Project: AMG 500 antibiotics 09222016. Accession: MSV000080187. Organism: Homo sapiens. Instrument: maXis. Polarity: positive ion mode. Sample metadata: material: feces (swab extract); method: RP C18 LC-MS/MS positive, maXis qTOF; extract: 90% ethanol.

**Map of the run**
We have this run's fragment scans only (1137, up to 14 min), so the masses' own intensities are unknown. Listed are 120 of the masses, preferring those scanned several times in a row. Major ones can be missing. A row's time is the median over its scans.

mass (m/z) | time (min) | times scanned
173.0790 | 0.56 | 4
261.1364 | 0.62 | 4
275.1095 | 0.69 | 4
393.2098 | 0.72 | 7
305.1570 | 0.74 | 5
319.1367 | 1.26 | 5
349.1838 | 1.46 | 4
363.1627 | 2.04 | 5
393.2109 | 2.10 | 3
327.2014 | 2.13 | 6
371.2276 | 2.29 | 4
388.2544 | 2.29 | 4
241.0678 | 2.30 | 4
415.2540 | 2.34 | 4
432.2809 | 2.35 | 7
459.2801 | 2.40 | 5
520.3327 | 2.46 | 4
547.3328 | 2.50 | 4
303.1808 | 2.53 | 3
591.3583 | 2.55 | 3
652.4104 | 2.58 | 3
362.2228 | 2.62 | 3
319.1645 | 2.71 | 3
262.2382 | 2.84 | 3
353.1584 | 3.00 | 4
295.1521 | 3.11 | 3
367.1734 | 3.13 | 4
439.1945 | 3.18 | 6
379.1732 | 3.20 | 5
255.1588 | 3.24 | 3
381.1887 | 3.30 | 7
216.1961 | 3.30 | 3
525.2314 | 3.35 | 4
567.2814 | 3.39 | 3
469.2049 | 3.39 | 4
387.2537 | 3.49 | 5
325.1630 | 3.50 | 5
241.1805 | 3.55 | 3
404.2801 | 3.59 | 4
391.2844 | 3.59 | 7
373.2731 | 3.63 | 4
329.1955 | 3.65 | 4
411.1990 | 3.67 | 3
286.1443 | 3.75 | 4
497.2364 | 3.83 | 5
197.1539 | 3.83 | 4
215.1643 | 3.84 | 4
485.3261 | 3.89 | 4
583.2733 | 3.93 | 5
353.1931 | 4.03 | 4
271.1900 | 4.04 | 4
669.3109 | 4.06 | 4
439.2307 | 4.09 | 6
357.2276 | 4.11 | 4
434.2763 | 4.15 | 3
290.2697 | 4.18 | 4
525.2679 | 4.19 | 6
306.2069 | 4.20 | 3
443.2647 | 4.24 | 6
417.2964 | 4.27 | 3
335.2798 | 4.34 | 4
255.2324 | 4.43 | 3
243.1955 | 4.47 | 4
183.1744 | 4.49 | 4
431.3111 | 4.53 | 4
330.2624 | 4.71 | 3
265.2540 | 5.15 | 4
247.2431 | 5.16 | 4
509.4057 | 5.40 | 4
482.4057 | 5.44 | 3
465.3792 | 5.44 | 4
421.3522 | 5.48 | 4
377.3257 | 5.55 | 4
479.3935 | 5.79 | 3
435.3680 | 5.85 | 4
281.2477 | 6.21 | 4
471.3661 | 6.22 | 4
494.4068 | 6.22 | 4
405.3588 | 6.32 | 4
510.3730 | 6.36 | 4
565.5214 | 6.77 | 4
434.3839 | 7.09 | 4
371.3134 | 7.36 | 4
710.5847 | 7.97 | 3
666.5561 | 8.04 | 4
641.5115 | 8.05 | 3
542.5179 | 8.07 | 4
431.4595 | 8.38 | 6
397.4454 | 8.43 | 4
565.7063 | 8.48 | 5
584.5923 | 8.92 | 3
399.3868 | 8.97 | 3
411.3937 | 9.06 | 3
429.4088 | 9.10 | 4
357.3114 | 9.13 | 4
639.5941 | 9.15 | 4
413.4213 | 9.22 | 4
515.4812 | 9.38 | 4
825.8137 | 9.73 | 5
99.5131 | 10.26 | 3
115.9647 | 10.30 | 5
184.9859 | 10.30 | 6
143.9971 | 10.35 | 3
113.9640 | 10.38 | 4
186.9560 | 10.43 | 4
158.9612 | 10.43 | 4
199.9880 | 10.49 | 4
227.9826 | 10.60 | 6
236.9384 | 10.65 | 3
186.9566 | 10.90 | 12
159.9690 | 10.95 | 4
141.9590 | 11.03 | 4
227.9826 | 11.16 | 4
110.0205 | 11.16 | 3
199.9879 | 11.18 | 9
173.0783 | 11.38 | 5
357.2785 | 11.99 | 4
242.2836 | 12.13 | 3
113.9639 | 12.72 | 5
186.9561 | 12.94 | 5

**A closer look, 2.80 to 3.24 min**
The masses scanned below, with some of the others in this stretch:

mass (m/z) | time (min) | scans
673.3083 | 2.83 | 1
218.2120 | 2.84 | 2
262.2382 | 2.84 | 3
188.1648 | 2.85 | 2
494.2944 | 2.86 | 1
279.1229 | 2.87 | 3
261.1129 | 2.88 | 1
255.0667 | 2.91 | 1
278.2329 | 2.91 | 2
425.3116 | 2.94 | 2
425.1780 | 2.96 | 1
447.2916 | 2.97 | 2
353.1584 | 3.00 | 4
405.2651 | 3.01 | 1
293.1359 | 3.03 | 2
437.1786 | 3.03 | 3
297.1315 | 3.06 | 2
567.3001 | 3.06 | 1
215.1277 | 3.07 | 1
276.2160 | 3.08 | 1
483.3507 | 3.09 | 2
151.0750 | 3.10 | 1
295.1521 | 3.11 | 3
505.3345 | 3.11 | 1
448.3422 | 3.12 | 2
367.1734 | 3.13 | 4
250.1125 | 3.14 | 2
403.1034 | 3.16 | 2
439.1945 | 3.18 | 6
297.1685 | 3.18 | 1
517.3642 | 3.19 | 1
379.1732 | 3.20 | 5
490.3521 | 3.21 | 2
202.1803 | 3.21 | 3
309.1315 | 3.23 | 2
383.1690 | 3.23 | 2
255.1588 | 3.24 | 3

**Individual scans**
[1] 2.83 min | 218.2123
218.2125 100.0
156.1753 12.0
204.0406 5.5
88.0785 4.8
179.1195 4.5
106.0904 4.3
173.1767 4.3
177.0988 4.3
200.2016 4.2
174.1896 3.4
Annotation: Neutral losses: H2O to 200.2016. Best ion formula, uncertain: C12H28NO2+.

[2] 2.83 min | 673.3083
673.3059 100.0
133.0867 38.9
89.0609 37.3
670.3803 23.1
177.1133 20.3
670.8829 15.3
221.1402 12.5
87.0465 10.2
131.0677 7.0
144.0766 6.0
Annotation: C30H50NaO15+; most likely C30H50O15 as [M+Na]+. No structure assigned.

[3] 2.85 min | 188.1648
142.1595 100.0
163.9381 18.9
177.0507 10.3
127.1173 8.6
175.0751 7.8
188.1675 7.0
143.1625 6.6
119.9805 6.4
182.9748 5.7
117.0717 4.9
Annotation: Neutral losses: CH2O2 to 142.1595. C10H22NO2+; most likely C10H21NO2 as [M+H]+. No structure assigned. Class: Carboxylic acids and derivatives. This scan alone may not settle the call.
Possible structures for C10H21NO2 [M+H]+ (probability):
- 2-Aminodecanoic acid, CCCCCCCCC(N)C(=O)O (0.42)
- other (0.58)

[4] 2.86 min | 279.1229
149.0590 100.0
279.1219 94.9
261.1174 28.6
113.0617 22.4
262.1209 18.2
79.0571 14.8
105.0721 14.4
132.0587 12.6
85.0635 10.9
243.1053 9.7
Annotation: Assigned product ions: 149.0590 C9H9O2+, 113.0617 C6H9O2+, 85.0635 C5H9O+. Ion formula C15H19O5+; adduct and structure open.

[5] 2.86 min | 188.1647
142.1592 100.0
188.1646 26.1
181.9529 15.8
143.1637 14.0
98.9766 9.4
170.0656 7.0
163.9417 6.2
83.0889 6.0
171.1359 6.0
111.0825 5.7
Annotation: Neutral losses: CH2O2 to 142.1592. C10H22NO2+; most likely C10H21NO2 as [M+H]+. No structure assigned. Class: Carboxylic acids and derivatives. This scan alone may not settle the call.

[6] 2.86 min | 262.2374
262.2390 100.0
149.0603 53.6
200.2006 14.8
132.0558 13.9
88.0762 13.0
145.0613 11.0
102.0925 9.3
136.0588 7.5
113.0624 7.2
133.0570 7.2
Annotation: Best ion formula, uncertain: C14H32NO3+. This scan alone may not settle the call.

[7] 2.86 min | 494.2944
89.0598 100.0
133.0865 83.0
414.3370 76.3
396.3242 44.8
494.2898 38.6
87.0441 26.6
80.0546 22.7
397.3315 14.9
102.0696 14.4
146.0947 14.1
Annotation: Neutral losses: SO3 to 414.3370. Peaks explained: 414.3370 C27H44NO2+, 396.3242 C27H42NO+, 87.0441 C4H7O2+. Best ion formula, uncertain: C27H44NO5S+.

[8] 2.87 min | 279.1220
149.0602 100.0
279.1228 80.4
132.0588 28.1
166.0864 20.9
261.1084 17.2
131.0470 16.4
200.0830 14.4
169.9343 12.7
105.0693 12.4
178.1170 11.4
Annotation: Best ion formula, uncertain: C15H19O5+.

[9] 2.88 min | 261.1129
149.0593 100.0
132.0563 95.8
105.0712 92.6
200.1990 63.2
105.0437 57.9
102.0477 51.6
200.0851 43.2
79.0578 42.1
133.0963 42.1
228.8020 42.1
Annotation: Best ion formula, uncertain: C15H17O4+.

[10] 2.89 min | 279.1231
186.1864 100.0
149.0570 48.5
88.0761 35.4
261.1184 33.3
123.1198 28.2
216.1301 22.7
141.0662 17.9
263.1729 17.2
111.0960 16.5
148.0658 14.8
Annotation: Ion formula C15H19O5+; adduct and structure open. This scan alone may not settle the call.

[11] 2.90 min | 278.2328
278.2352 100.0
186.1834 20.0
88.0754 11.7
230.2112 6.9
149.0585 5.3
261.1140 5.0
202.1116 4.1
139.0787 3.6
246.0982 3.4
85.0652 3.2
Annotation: Ion formula C14H32NO4+; adduct and structure open. This scan alone may not settle the call.

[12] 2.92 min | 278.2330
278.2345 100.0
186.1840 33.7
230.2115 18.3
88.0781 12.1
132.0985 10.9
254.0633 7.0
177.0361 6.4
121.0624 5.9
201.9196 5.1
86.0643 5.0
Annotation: Ion formula C14H32NO4+; adduct and structure open. This scan alone may not settle the call.

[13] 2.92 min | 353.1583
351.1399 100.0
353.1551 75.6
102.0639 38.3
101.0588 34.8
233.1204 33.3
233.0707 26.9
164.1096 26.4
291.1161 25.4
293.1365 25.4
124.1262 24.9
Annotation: Neutral losses: C2H4O2 to 293.1365. Ion formula C16H26NaO7+; adduct and structure open. This scan alone may not settle the call.

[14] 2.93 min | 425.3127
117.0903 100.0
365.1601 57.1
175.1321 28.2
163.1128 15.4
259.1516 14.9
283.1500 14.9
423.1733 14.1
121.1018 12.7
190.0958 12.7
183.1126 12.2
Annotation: Likely PPG (7), CC(O)COC(C)COC(C)COC(C)COC(C)COC(C)COC(C)CO (C21H44O8, [M+H]+).
Possible structures for C21H44O8 [M+H]+ (probability):
- PPG (7), CC(O)COC(C)COC(C)COC(C)COC(C)COC(C)COC(C)CO (0.81)
- other (0.19)

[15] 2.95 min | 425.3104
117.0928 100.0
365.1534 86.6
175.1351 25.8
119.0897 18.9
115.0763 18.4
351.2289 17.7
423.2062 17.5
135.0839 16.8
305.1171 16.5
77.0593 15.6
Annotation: Tentatively PPG (7), CC(O)COC(C)COC(C)COC(C)COC(C)COC(C)COC(C)CO (C21H44O8, [M+H]+).

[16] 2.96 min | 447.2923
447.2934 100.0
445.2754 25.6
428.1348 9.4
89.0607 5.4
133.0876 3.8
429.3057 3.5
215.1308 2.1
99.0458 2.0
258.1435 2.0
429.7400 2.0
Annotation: Comes out with scan 14, and together they fit one molecule, C21H44O8, as [M+H]+ there and [M+Na]+ here. That would make the ion C21H44NaO8+.

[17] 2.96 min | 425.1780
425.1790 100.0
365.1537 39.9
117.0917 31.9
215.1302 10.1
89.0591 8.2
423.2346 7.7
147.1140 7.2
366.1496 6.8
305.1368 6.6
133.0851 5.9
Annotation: Neutral losses: C2H4O2 to 365.1537. Best ion formula, uncertain: C19H30NaO9+. This scan alone may not settle the call.

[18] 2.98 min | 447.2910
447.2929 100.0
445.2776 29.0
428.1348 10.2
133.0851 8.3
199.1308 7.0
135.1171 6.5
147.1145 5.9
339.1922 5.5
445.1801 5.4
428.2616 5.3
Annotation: Comes out with scan 14, and together they fit one molecule, C21H44O8, as [M+H]+ there and [M+Na]+ here. So this ion is probably C21H44NaO8+.

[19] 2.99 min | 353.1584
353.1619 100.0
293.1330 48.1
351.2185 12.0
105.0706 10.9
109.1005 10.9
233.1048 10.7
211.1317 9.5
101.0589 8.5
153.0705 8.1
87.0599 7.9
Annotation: Best ion formula, uncertain: C16H26NaO7+. This scan alone may not settle the call.

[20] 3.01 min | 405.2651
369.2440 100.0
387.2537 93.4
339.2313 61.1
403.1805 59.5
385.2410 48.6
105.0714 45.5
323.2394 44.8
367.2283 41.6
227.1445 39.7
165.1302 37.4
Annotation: Neutral losses: H2O to 387.2537, 2 H2O to 369.2440. Ion formula C24H37O5+; adduct and structure open.

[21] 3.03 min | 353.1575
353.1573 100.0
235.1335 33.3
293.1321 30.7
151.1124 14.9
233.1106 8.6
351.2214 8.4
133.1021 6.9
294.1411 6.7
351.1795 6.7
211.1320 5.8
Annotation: Best ion formula, uncertain: C16H26NaO7+. This scan alone may not settle the call.

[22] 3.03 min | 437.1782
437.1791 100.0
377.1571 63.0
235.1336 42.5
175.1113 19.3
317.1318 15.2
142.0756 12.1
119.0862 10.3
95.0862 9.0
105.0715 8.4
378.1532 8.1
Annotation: C20H30NaO9+; most likely C20H30O9 as [M+Na]+. No structure assigned. Class: Carboxylic acids and derivatives.
Possible structures for C20H30O9 [M+Na]+ (probability):
- C=C(CCOC(C)=O)CC1CC(OC(C)=O)C(OC(C)=O)C(CCOC(C)=O)O1 (0.11)
- CC(=O)OC(C)CC(CC(CC1CC2CC(CC(=O)O2)O1)OC(C)=O)OC(C)=O (in silico) (0.09)
- CC(=O)OC(C)CC(CC(CC1CC(OC(C)=O)C=CO1)OC(C)=O)OC(C)=O (in silico) (0.05)
- C=CC(CC(COC(C)=O)OC(C)=O)OC(C=C)CC(COC(C)=O)OC(C)=O (0.04)
- other (0.71)

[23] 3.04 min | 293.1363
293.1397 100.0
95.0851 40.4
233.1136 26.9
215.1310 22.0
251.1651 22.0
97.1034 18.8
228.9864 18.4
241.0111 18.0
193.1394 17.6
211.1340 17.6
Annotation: Neutral losses: C2H4O2 to 233.1136.

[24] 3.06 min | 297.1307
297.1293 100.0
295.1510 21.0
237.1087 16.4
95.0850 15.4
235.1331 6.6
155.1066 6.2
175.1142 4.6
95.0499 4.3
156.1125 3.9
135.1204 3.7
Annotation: Neutral losses: C2H4O2 to 237.1087. C13H22NaO6+; most likely C13H22O6 as [M+Na]+. No structure assigned. This scan alone may not settle the call.
Possible structures for C13H22O6 [M+Na]+ (probability):
- 4,7-diacetyloxyheptyl acetate, CC(=O)OCCCC(CCCOC(C)=O)OC(C)=O (0.10)
- other (0.90)

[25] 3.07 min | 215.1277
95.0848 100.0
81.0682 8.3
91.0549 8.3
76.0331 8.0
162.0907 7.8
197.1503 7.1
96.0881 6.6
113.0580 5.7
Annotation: Fragments: 95.0848 C7H11+, 91.0549 C7H7+, 81.0682 C6H9+. C11H19O4+; most likely C11H18O4 as [M+H]+. No structure assigned.
Possible structures for C11H18O4 [M+H]+ (probability):
- [2-(acetyloxymethyl)cyclopentyl]methyl acetate, CC(=O)OCC1CCCC1COC(C)=O (0.10)
- [1-(acetyloxymethyl)cyclopentyl]methyl acetate, CC(=O)OCC1(COC(C)=O)CCCC1 (0.06)
- [(1R,2R)-2-acetyloxycycloheptyl] acetate, CC(=O)OC1CCCCCC1OC(C)=O (0.03)
- other (0.81)

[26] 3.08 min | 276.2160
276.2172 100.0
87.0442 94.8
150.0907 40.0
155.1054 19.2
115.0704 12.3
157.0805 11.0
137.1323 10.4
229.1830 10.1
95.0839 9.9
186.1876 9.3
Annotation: Best ion formula, uncertain: C14H30NO4+. This scan alone may not settle the call.

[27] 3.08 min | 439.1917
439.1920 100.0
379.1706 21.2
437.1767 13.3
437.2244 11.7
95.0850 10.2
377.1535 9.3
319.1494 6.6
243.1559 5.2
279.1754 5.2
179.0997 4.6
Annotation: Neutral losses: C2H4O2 to 379.1706. Best ion formula, uncertain: C20H32NaO9+. This scan alone may not settle the call.

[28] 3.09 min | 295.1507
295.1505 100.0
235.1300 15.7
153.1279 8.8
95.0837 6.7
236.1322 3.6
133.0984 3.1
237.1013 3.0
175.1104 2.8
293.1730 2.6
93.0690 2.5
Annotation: Neutral losses: C2H4O2 to 235.1300, C6H10O5 to 133.0984. C14H24NaO5+; most likely C14H24O5 as [M+Na]+. No structure assigned. This scan alone may not settle the call.

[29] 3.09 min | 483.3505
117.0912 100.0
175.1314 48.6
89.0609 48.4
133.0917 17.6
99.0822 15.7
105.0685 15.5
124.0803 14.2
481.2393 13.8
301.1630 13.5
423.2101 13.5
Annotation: Likely PPG (8), CC(O)COC(C)COC(C)COC(C)COC(C)COC(C)COC(C)COC(C)CO (C24H50O9, [M+H]+).
Possible structures for C24H50O9 [M+H]+ (probability):
- PPG (8), CC(O)COC(C)COC(C)COC(C)COC(C)COC(C)COC(C)COC(C)CO (0.79)
- other (0.21)

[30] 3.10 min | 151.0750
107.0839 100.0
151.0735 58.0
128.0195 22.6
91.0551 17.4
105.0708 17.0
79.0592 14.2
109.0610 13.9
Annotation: Neutral losses: CH2O2 to 105.0708, C2H4O2 to 91.0551. Formula candidates: C9H11O2+, score 0.79. If right, neutral C9H10O2, [M+H]+. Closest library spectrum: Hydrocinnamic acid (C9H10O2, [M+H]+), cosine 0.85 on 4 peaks; too weak to name it.

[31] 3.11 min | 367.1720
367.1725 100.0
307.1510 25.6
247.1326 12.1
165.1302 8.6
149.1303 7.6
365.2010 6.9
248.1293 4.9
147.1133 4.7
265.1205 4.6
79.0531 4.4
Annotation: Neutral losses: C2H4O2 to 307.1510. Best ion formula, uncertain: C17H28NaO7+. This scan alone may not settle the call.

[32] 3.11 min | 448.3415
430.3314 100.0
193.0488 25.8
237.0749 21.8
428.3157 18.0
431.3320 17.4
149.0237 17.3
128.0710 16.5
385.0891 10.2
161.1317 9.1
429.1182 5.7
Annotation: Neutral losses: H2O to 430.3314. Best ion formula, uncertain: C27H46NO4+. This scan alone may not settle the call.

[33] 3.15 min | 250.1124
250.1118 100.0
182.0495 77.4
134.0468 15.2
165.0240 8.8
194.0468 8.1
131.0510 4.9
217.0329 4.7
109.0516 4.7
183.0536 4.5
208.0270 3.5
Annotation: C11H16N5S+; most likely C11H15N5S as [M+H]+. No structure assigned. Class: Imidazopyrimidines.
Possible structures for C11H15N5S [M+H]+ (probability):
- N-(3-methylbut-2-enyl)-2-methylsulfanyl-7H-purin-6-amine, CSc1nc(NCC=C(C)C)c2[nH]cnc2n1 (0.34)
- other (0.66)

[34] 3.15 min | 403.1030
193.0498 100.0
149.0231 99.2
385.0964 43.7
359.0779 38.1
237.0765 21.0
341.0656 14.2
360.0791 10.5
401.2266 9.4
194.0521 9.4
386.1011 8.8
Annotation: C20H19O9+; most likely C20H18O9 as [M+H]+. No structure assigned.
Possible structures for C20H18O9 [M+H]+ (probability):
- O=C(O)c1ccc(C(=O)OCCOC(=O)c2ccc(C(=O)OCCO)cc2)cc1 (0.48)
- O=C(O)c1ccc(C(=O)OCCOCCOC(=O)c2ccc(C(=O)O)cc2)cc1 (0.07)
- O=C(O)c1ccccc1C(=O)OCCOCCOC(=O)c1ccccc1C(=O)O (0.05)
- other (0.40)

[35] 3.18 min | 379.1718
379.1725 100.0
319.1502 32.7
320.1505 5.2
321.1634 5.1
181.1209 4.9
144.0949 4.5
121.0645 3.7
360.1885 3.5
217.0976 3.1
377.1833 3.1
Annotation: Neutral losses: C2H4O2 to 319.1502. Best ion formula, uncertain: C18H28NaO7+. This scan alone may not settle the call.

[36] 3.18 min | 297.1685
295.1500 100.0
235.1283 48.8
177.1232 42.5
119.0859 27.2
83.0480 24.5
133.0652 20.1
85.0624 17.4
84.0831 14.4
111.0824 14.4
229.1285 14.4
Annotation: Best ion formula, uncertain: C16H25O5+. This scan alone may not settle the call. Much of the strong signal is not assigned to this ion.

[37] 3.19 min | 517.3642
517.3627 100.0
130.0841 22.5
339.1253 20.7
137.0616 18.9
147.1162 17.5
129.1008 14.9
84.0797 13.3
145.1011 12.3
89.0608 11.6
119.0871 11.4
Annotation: Low-mass fragments fit 89.0608 C4H9O2+, 84.0797 C5H10N+. Commonly read as 89.0608 (polyethylene glycol unit), 84.0797 (lysine or pipecolate immonium), though other structures fit.

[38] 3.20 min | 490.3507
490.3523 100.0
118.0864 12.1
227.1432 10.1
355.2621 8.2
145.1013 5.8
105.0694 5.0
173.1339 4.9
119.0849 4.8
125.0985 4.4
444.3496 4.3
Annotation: Best ion formula, uncertain: C29H48NO5+.

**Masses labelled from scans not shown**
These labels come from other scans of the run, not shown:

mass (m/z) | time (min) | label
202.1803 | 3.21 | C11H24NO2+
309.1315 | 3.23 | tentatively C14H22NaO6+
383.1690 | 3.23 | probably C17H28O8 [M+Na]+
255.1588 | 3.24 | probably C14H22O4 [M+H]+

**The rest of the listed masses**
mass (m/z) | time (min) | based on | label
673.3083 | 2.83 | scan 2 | probably C30H50O15 [M+Na]+
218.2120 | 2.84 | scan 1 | tentatively C12H28NO2+
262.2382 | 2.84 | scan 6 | tentatively C14H32NO3+
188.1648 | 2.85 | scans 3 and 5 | probably C10H21NO2 [M+H]+
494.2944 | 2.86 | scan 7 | tentatively C27H44NO5S+
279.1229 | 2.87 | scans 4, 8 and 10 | C15H19O5+
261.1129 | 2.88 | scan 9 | tentatively C15H17O4+
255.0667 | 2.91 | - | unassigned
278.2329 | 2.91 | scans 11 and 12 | probably C14H32NO4+
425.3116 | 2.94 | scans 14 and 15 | likely PPG (7), C21H44O8 [M+H]+, usually a lab contaminant
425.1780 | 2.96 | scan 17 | tentatively C19H30NaO9+
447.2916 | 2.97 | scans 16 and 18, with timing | probably [M+Na]+ of the molecule that gives 425.3116 (likely PPG (7)), usually a lab contaminant
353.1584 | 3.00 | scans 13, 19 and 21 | probably C16H26NaO7+
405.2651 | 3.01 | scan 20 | probably C24H37O5+
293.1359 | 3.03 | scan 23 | unassigned
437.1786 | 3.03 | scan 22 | probably C20H30O9 [M+Na]+
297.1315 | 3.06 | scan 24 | probably C13H22O6 [M+Na]+
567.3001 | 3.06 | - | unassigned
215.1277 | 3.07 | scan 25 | probably C11H18O4 [M+H]+
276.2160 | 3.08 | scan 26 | tentatively C14H30NO4+
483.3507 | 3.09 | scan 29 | likely PPG (8), C24H50O9 [M+H]+, usually a lab contaminant
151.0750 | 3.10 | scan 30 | unassigned
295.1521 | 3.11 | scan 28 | probably C14H24O5 [M+Na]+
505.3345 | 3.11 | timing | probably [M+Na]+ of the molecule that gives 483.3507 (likely PPG (8)), usually a lab contaminant
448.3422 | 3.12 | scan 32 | tentatively C27H46NO4+
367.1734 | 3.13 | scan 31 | tentatively C17H28NaO7+
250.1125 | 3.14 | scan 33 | probably C11H15N5S [M+H]+
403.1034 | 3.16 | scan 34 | probably C20H18O9 [M+H]+
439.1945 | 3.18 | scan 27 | tentatively C20H32NaO9+
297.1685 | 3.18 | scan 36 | tentatively C16H25O5+ (the spectrum may be mixed)
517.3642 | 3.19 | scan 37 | unassigned
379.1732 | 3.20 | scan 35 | tentatively C18H28NaO7+
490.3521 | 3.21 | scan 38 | tentatively C29H48NO5+

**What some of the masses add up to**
- At 2.94 min, 2 masses probably come from one molecule, likely PPG (7) (C21H44O8), usually a lab contaminant: 425.3116 [M+H]+ and 447.2916 [M+Na]+.
- At 3.09 min, 2 masses probably come from one molecule, likely PPG (8) (C24H50O9), usually a lab contaminant: 483.3507 [M+H]+ and 505.3345 [M+Na]+.